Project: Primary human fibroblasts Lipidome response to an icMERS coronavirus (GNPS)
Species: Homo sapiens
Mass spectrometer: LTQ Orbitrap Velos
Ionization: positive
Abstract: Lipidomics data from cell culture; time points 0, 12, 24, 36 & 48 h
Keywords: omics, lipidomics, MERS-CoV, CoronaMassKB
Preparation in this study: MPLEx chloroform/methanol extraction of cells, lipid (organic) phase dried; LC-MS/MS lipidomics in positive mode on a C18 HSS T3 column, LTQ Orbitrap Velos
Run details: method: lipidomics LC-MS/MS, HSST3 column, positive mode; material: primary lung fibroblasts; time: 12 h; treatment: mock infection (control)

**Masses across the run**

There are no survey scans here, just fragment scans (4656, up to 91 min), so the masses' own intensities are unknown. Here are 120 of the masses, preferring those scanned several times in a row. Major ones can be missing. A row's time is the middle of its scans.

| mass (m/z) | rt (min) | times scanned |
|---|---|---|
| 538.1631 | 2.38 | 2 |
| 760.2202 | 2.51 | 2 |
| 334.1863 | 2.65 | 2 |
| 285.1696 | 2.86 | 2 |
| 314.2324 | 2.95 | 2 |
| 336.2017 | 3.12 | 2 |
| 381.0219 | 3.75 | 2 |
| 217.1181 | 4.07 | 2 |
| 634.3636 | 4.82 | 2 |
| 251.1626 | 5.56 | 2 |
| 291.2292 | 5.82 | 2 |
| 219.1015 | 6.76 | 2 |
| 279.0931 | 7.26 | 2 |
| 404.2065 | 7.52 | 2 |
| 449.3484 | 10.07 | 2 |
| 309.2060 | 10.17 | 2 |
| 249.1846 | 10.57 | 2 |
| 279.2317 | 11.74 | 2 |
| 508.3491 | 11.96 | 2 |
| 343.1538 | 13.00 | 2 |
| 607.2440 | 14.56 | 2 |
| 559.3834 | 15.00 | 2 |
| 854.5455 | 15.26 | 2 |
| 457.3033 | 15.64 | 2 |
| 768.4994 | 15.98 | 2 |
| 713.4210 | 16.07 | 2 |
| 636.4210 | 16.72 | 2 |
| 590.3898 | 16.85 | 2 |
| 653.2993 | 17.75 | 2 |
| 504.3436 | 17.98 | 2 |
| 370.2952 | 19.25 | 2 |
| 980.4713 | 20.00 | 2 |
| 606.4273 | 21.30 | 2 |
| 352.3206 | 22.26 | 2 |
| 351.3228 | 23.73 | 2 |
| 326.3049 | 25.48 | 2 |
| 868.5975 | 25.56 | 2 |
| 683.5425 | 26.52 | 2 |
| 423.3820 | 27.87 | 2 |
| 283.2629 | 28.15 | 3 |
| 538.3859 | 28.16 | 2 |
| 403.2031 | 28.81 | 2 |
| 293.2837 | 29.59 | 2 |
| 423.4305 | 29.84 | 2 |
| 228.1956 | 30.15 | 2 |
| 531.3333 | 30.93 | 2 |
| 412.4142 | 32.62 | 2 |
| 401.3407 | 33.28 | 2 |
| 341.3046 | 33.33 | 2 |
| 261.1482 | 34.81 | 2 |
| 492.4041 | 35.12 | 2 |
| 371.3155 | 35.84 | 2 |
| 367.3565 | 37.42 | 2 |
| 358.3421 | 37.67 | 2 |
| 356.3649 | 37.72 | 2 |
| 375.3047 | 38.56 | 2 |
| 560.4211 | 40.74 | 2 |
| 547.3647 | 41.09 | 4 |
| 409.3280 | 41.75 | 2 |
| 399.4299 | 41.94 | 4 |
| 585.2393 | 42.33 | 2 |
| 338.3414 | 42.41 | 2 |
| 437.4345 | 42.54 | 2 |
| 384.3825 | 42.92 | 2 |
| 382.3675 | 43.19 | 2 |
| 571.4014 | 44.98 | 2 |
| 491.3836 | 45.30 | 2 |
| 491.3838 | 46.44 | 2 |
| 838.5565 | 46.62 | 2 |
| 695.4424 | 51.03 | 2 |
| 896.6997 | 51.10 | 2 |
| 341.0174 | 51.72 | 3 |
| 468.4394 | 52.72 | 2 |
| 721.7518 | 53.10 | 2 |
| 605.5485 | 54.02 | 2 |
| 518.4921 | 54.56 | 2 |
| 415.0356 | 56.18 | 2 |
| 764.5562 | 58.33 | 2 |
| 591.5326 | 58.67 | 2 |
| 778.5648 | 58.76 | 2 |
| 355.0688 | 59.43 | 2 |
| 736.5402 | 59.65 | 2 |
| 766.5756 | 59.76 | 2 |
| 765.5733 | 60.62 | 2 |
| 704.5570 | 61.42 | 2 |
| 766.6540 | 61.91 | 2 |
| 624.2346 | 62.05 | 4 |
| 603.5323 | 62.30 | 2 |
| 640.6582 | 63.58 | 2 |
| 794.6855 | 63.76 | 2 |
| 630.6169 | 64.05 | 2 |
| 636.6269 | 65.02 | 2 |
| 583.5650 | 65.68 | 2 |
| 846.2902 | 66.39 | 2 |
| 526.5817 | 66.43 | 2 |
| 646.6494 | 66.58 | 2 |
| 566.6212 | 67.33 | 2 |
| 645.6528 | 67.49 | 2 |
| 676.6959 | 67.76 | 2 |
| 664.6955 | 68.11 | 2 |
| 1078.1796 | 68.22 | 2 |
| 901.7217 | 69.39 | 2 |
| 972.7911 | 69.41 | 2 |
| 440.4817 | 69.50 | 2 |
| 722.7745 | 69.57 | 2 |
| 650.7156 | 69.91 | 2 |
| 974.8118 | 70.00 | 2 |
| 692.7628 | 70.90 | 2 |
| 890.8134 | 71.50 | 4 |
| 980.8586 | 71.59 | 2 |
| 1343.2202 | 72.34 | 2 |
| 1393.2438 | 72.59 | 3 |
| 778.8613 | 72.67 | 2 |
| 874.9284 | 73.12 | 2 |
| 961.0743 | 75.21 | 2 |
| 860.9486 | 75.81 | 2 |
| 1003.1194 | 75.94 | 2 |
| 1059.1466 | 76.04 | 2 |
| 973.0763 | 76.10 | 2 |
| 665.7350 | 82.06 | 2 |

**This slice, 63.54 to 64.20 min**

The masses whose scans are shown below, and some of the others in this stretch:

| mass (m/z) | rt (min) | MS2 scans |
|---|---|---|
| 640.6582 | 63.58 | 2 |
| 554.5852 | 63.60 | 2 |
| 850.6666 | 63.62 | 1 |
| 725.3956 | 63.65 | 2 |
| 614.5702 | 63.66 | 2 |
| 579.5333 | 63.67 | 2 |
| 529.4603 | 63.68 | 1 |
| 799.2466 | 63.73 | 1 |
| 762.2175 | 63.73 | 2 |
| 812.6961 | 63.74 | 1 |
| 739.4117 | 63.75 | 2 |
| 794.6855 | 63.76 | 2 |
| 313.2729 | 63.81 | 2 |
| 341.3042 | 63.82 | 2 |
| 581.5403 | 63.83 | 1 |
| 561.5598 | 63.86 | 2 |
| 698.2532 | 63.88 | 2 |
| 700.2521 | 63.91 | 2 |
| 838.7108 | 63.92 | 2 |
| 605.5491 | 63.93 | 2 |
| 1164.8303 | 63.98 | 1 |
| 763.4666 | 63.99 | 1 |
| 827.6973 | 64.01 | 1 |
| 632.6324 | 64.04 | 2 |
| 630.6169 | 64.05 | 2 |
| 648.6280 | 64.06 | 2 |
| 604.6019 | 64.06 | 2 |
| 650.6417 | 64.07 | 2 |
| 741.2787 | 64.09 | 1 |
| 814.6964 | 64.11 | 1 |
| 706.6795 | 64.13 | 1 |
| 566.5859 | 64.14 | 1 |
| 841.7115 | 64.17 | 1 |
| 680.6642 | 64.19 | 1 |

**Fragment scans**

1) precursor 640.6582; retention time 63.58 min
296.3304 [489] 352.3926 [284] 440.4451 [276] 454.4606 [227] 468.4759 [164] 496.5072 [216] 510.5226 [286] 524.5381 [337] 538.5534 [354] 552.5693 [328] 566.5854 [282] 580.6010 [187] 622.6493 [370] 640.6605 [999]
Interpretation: Precursor loses H2O to 622.6493. Formula candidates: C41H86NO3+ 0.90. If right, neutral C41H85NO3, [M+H]+. If C41H86NO3+: fragment formulas: 622.6493 C41H84NO2+, 580.6010 C38H78NO2+, 566.5854 C37H76NO2+, 552.5693 C36H74NO2+, 538.5534 C35H72NO2+, 524.5381 C34H70NO2+, 510.5226 C33H68NO2+, 496.5072 C32H66NO2+, 468.4759 C30H62NO2+, 454.4606 C29H60NO2+, 440.4451 C28H58NO2+, 352.3926 C24H50N+, 296.3304 C20H42N+. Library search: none.

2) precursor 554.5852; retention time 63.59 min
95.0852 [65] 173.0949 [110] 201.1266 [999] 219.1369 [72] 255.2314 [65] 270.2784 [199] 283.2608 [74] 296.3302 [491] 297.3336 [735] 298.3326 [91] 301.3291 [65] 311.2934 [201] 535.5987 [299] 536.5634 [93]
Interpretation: Low-mass fragments fit 95.0852 C7H11+. Formula: undetermined. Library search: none.

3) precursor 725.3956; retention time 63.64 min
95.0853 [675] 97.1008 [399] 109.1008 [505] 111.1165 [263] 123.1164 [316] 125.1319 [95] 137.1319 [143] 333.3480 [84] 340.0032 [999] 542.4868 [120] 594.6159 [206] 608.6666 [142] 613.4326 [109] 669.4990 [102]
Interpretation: Low-mass fragments fit 137.1319 C10H17+, 125.1319 C9H17+, 123.1164 C9H15+, 111.1165 C8H15+, 109.1008 C8H13+, 97.1008 C7H13+, 95.0853 C7H11+. Formula: undetermined. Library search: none.

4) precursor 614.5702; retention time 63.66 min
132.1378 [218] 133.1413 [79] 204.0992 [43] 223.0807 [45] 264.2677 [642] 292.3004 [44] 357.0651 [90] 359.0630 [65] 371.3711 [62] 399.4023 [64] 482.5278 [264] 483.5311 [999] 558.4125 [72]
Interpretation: Best ion formula, uncertain: C37H76NO5+. A better scan would help confirm this. (p = 0.81).
Fragment ions: 482.5278: C32H68NO+; 292.3004: C20H38N+; 264.2677: C18H34N+

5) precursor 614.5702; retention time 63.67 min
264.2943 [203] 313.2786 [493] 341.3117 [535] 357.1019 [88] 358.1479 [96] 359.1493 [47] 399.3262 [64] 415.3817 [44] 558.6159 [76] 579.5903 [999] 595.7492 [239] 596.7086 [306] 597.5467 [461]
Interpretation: Best ion formula, uncertain: C37H76NO5+.

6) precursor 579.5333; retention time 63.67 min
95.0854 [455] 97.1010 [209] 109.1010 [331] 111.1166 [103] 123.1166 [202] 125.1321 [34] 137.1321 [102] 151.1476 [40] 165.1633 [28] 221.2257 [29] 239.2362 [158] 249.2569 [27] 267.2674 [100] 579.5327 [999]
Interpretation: Best ion formula, uncertain: C37H71O4+.
Fragment ions: 579.5327: C37H71O4+ precursor; 267.2674: C18H35O+; 249.2569: C18H33+; 239.2362: C16H31O+; 221.2257: C16H29+; 165.1633: C12H21+; 151.1476: C11H19+; 137.1321: C10H17+; 125.1321: C9H17+; 123.1166: C9H15+; 111.1166: C8H15+; 109.1010: C8H13+; 97.1010: C7H13+; 95.0854: C7H11+

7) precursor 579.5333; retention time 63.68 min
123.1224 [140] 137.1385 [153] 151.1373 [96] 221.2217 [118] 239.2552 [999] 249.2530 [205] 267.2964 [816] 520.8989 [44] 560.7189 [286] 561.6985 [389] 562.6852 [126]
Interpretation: Composition C37H71O4+; not identified further. A better scan would help confirm this.

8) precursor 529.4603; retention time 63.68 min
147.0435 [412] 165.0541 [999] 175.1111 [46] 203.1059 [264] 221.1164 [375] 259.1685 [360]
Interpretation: [M+H]+ of C35H60O3; a weak lead is CCCCCCCCCCCCCCCCCCOC(=O)C=Cc1cc(C(C)(C)C)c(O)c(C(C)(C)C)c1 or something close to it. (p = 0.52).
Ranked candidates for C35H60O3 [M+H]+: CCCCCCCCCCCCCCCCCCOC(=O)C=Cc1cc(C(C)(C)C)c(O)c(C(C)(C)C)c1 0.40; none of these 0.60
Fragment ions: 259.1685: C17H23O2+; 221.1164: C13H17O3+; 203.1059: C13H15O2+; 175.1111: C12H15O+; 165.0541: C9H9O3+; 147.0435: C9H7O2+

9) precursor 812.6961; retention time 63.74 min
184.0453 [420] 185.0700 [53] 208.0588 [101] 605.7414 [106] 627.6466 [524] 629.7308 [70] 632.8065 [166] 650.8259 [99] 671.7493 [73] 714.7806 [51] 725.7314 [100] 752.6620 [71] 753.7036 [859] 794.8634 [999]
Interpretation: Best ion formula, uncertain: C48H94NO8+. Another ion of the same compound would help confirm this.

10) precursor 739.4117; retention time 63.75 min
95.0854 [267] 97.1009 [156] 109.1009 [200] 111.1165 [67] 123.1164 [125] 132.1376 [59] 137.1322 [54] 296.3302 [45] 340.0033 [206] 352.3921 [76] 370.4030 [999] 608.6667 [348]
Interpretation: Low-mass fragments fit 137.1322 C10H17+, 132.1376 C7H18NO+, 123.1164 C9H15+, 111.1165 C8H15+, 109.1009 C8H13+, 97.1009 C7H13+, 95.0854 C7H11+. Formula: undetermined. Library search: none.

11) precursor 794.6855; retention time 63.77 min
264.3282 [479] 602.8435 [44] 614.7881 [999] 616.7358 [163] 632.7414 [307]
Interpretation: Composition C48H92NO7+; not identified further. A better scan would help confirm this. Some main peaks are unassigned, so the spectrum may be mixed.

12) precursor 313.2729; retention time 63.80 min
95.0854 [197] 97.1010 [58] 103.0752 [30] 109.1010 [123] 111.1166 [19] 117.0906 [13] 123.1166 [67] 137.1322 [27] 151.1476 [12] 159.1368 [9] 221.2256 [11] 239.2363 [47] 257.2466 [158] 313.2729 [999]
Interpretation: Probably MG 16:0, C19H38O4, as [M+H-H2O]+. (p = 0.74).
Fragment ions: 313.2729: C19H37O3+ precursor; 257.2466: C16H33O2+ (C3H4O lost); 239.2363: C16H31O+ (C3H6O2 lost); 221.2256: C16H29+ (C3H8O3 lost); 159.1368: C9H19O2+; 151.1476: C11H19+; 137.1322: C10H17+; 123.1166: C9H15+; 117.0906: C6H13O2+; 111.1166: C8H15+; 109.1010: C8H13+; 103.0752: C5H11O2+; 97.1010: C7H13+; 95.0854: C7H11+

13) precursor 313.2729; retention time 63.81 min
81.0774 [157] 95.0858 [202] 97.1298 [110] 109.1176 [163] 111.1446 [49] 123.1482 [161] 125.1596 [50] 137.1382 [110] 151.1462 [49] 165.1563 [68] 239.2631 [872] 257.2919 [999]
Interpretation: Best ion formula, uncertain: C19H37O3+.

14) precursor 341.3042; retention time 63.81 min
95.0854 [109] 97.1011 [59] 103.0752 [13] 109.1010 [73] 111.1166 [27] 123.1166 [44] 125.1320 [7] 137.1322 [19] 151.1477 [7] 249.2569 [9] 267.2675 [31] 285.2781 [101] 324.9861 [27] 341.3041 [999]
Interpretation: Probably MG 18:0, C21H42O4, as [M+H-H2O]+. (p = 0.83).
Fragment ions: 341.3041: C21H41O3+ precursor; 285.2781: C18H37O2+ (C3H4O lost); 267.2675: C18H35O+ (C3H6O2 lost); 249.2569: C18H33+ (C3H8O3 lost); 151.1477: C11H19+; 137.1322: C10H17+; 125.1320: C9H17+; 123.1166: C9H15+; 111.1166: C8H15+; 109.1010: C8H13+; 103.0752: C5H11O2+; 97.1011: C7H13+; 95.0854: C7H11+

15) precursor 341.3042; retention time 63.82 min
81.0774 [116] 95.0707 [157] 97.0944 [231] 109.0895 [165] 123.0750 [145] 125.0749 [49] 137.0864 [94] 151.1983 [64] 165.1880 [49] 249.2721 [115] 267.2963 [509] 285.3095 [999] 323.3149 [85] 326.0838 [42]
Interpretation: Best ion formula, uncertain: C21H41O3+. A better scan would help confirm this.

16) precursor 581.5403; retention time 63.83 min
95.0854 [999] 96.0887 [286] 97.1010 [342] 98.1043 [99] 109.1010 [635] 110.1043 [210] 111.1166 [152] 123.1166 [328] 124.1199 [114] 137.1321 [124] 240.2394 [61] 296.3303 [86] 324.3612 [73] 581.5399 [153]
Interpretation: Low-mass fragments fit 137.1321 C10H17+, 123.1166 C9H15+, 111.1166 C8H15+, 109.1010 C8H13+, 97.1010 C7H13+, 95.0854 C7H11+. Formula: undetermined. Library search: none.

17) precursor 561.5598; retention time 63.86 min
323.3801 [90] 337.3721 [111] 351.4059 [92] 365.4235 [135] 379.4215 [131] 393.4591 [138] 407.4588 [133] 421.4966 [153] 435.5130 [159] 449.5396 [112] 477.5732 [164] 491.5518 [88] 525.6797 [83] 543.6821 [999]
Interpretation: Best ion formula, uncertain: C38H73O2+. A better scan would help confirm this. Some main peaks are unassigned, so the spectrum may be mixed.

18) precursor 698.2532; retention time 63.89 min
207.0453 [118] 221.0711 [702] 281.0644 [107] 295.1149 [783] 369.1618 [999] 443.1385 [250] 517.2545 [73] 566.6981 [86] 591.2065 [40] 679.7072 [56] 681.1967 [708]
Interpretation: Likely siloxane background ion. A better scan would help confirm this. (p = 0.93)

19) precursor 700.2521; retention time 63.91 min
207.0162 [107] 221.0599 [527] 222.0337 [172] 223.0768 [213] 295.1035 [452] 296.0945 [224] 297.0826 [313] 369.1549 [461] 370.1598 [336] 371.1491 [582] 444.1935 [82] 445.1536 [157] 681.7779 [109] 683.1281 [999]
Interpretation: Likely siloxane background ion. A better scan would help confirm this. (p = 0.93)

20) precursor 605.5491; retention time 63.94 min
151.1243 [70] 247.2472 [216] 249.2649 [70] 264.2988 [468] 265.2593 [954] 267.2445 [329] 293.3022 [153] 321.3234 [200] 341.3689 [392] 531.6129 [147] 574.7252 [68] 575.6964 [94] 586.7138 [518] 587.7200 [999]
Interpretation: Composition C39H73O4+; not identified further. A better scan would help confirm this.

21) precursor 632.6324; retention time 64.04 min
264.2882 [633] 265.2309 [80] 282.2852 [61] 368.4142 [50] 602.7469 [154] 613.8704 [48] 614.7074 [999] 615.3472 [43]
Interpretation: Composition C42H82NO2+; not identified further. A better scan would help confirm this. Some main peaks are unassigned, so the spectrum may be mixed.

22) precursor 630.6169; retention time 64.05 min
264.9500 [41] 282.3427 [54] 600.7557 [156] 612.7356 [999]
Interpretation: Composition C42H80NO2+; not identified further. A better scan would help confirm this. Some main peaks are unassigned, so the spectrum may be mixed.

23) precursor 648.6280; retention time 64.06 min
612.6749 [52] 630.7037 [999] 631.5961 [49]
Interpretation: Composition C42H82NO3+; not identified further. A better scan would help confirm this. Some main peaks are unassigned, so the spectrum may be mixed.

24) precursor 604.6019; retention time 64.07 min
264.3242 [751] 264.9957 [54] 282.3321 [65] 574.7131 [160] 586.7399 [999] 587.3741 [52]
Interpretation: Composition C40H78NO2+; not identified further. A better scan would help confirm this. Some main peaks are unassigned, so the spectrum may be mixed.

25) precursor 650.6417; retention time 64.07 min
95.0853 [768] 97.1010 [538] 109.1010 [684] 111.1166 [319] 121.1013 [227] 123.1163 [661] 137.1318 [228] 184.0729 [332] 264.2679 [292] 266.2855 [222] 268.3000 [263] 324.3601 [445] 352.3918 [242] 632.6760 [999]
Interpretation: Low-mass fragments fit 137.1318 C10H17+, 123.1163 C9H15+, 121.1013 C9H13+, 111.1166 C8H15+, 109.1010 C8H13+, 97.1010 C7H13+, 95.0853 C7H11+. Formula: undetermined. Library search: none.

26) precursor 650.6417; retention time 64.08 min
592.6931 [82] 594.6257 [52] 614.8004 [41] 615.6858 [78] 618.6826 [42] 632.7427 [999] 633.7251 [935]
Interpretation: Composition C42H84NO3+; not identified further. A better scan would help confirm this. Some main peaks are unassigned, so the spectrum may be mixed.

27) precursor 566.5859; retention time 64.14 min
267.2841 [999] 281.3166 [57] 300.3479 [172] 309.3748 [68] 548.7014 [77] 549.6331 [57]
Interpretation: Best ion formula, uncertain: C37H76NO2+. A better scan would help confirm this. Some main peaks are unassigned, so the spectrum may be mixed.

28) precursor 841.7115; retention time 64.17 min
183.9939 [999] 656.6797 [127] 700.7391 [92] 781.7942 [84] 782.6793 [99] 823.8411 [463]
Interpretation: Best ion formula, uncertain: C49H98N2O6P+. A better scan would help confirm this.

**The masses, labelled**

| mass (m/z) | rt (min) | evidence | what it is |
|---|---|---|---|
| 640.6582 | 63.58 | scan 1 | not assigned |
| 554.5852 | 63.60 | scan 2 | not assigned |
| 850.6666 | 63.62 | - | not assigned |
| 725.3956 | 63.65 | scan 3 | not assigned |
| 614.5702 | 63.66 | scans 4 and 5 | tentatively C37H76NO5+ |
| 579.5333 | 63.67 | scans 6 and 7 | tentatively C37H71O4+ |
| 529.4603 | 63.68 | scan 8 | tentatively CCCCCCCCCCCCCCCCCCOC(=O)C=Cc1cc(C(C)(C)C)c(O)c(C(C)(C)C)c1 or an isomer, C35H60O3 [M+H]+, usually a lab contaminant |
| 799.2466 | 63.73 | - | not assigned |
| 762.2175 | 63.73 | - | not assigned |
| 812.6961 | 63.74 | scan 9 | tentatively C48H94NO8+ |
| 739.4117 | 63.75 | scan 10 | not assigned |
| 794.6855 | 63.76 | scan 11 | probably C48H92NO7+ (the spectrum may be mixed) |
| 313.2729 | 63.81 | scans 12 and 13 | likely MG 16:0, C19H38O4 [M+H-H2O]+ |
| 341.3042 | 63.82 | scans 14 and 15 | likely MG 18:0, C21H42O4 [M+H-H2O]+ |
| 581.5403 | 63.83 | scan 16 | not assigned |
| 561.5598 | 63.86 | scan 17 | tentatively C38H73O2+ (the spectrum may be mixed) |
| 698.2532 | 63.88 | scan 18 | probably a siloxane background ion |
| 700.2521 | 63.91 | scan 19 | probably a siloxane background ion |
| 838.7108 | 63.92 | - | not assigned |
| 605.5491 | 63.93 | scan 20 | probably C39H73O4+ |
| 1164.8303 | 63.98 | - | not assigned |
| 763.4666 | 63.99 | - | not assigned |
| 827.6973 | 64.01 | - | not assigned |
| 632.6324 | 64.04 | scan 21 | probably C42H82NO2+ (the spectrum may be mixed) |
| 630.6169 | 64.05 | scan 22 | probably C42H80NO2+ (the spectrum may be mixed) |
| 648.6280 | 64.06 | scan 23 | probably C42H82NO3+ (the spectrum may be mixed) |
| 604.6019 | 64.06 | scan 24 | probably C40H78NO2+ (the spectrum may be mixed) |
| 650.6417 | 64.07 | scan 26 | probably C42H84NO3+ (the spectrum may be mixed) |
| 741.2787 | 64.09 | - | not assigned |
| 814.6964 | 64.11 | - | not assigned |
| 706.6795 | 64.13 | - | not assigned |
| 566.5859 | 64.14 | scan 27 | tentatively C37H76NO2+ (the spectrum may be mixed) |
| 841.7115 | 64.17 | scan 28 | tentatively C49H98N2O6P+ |
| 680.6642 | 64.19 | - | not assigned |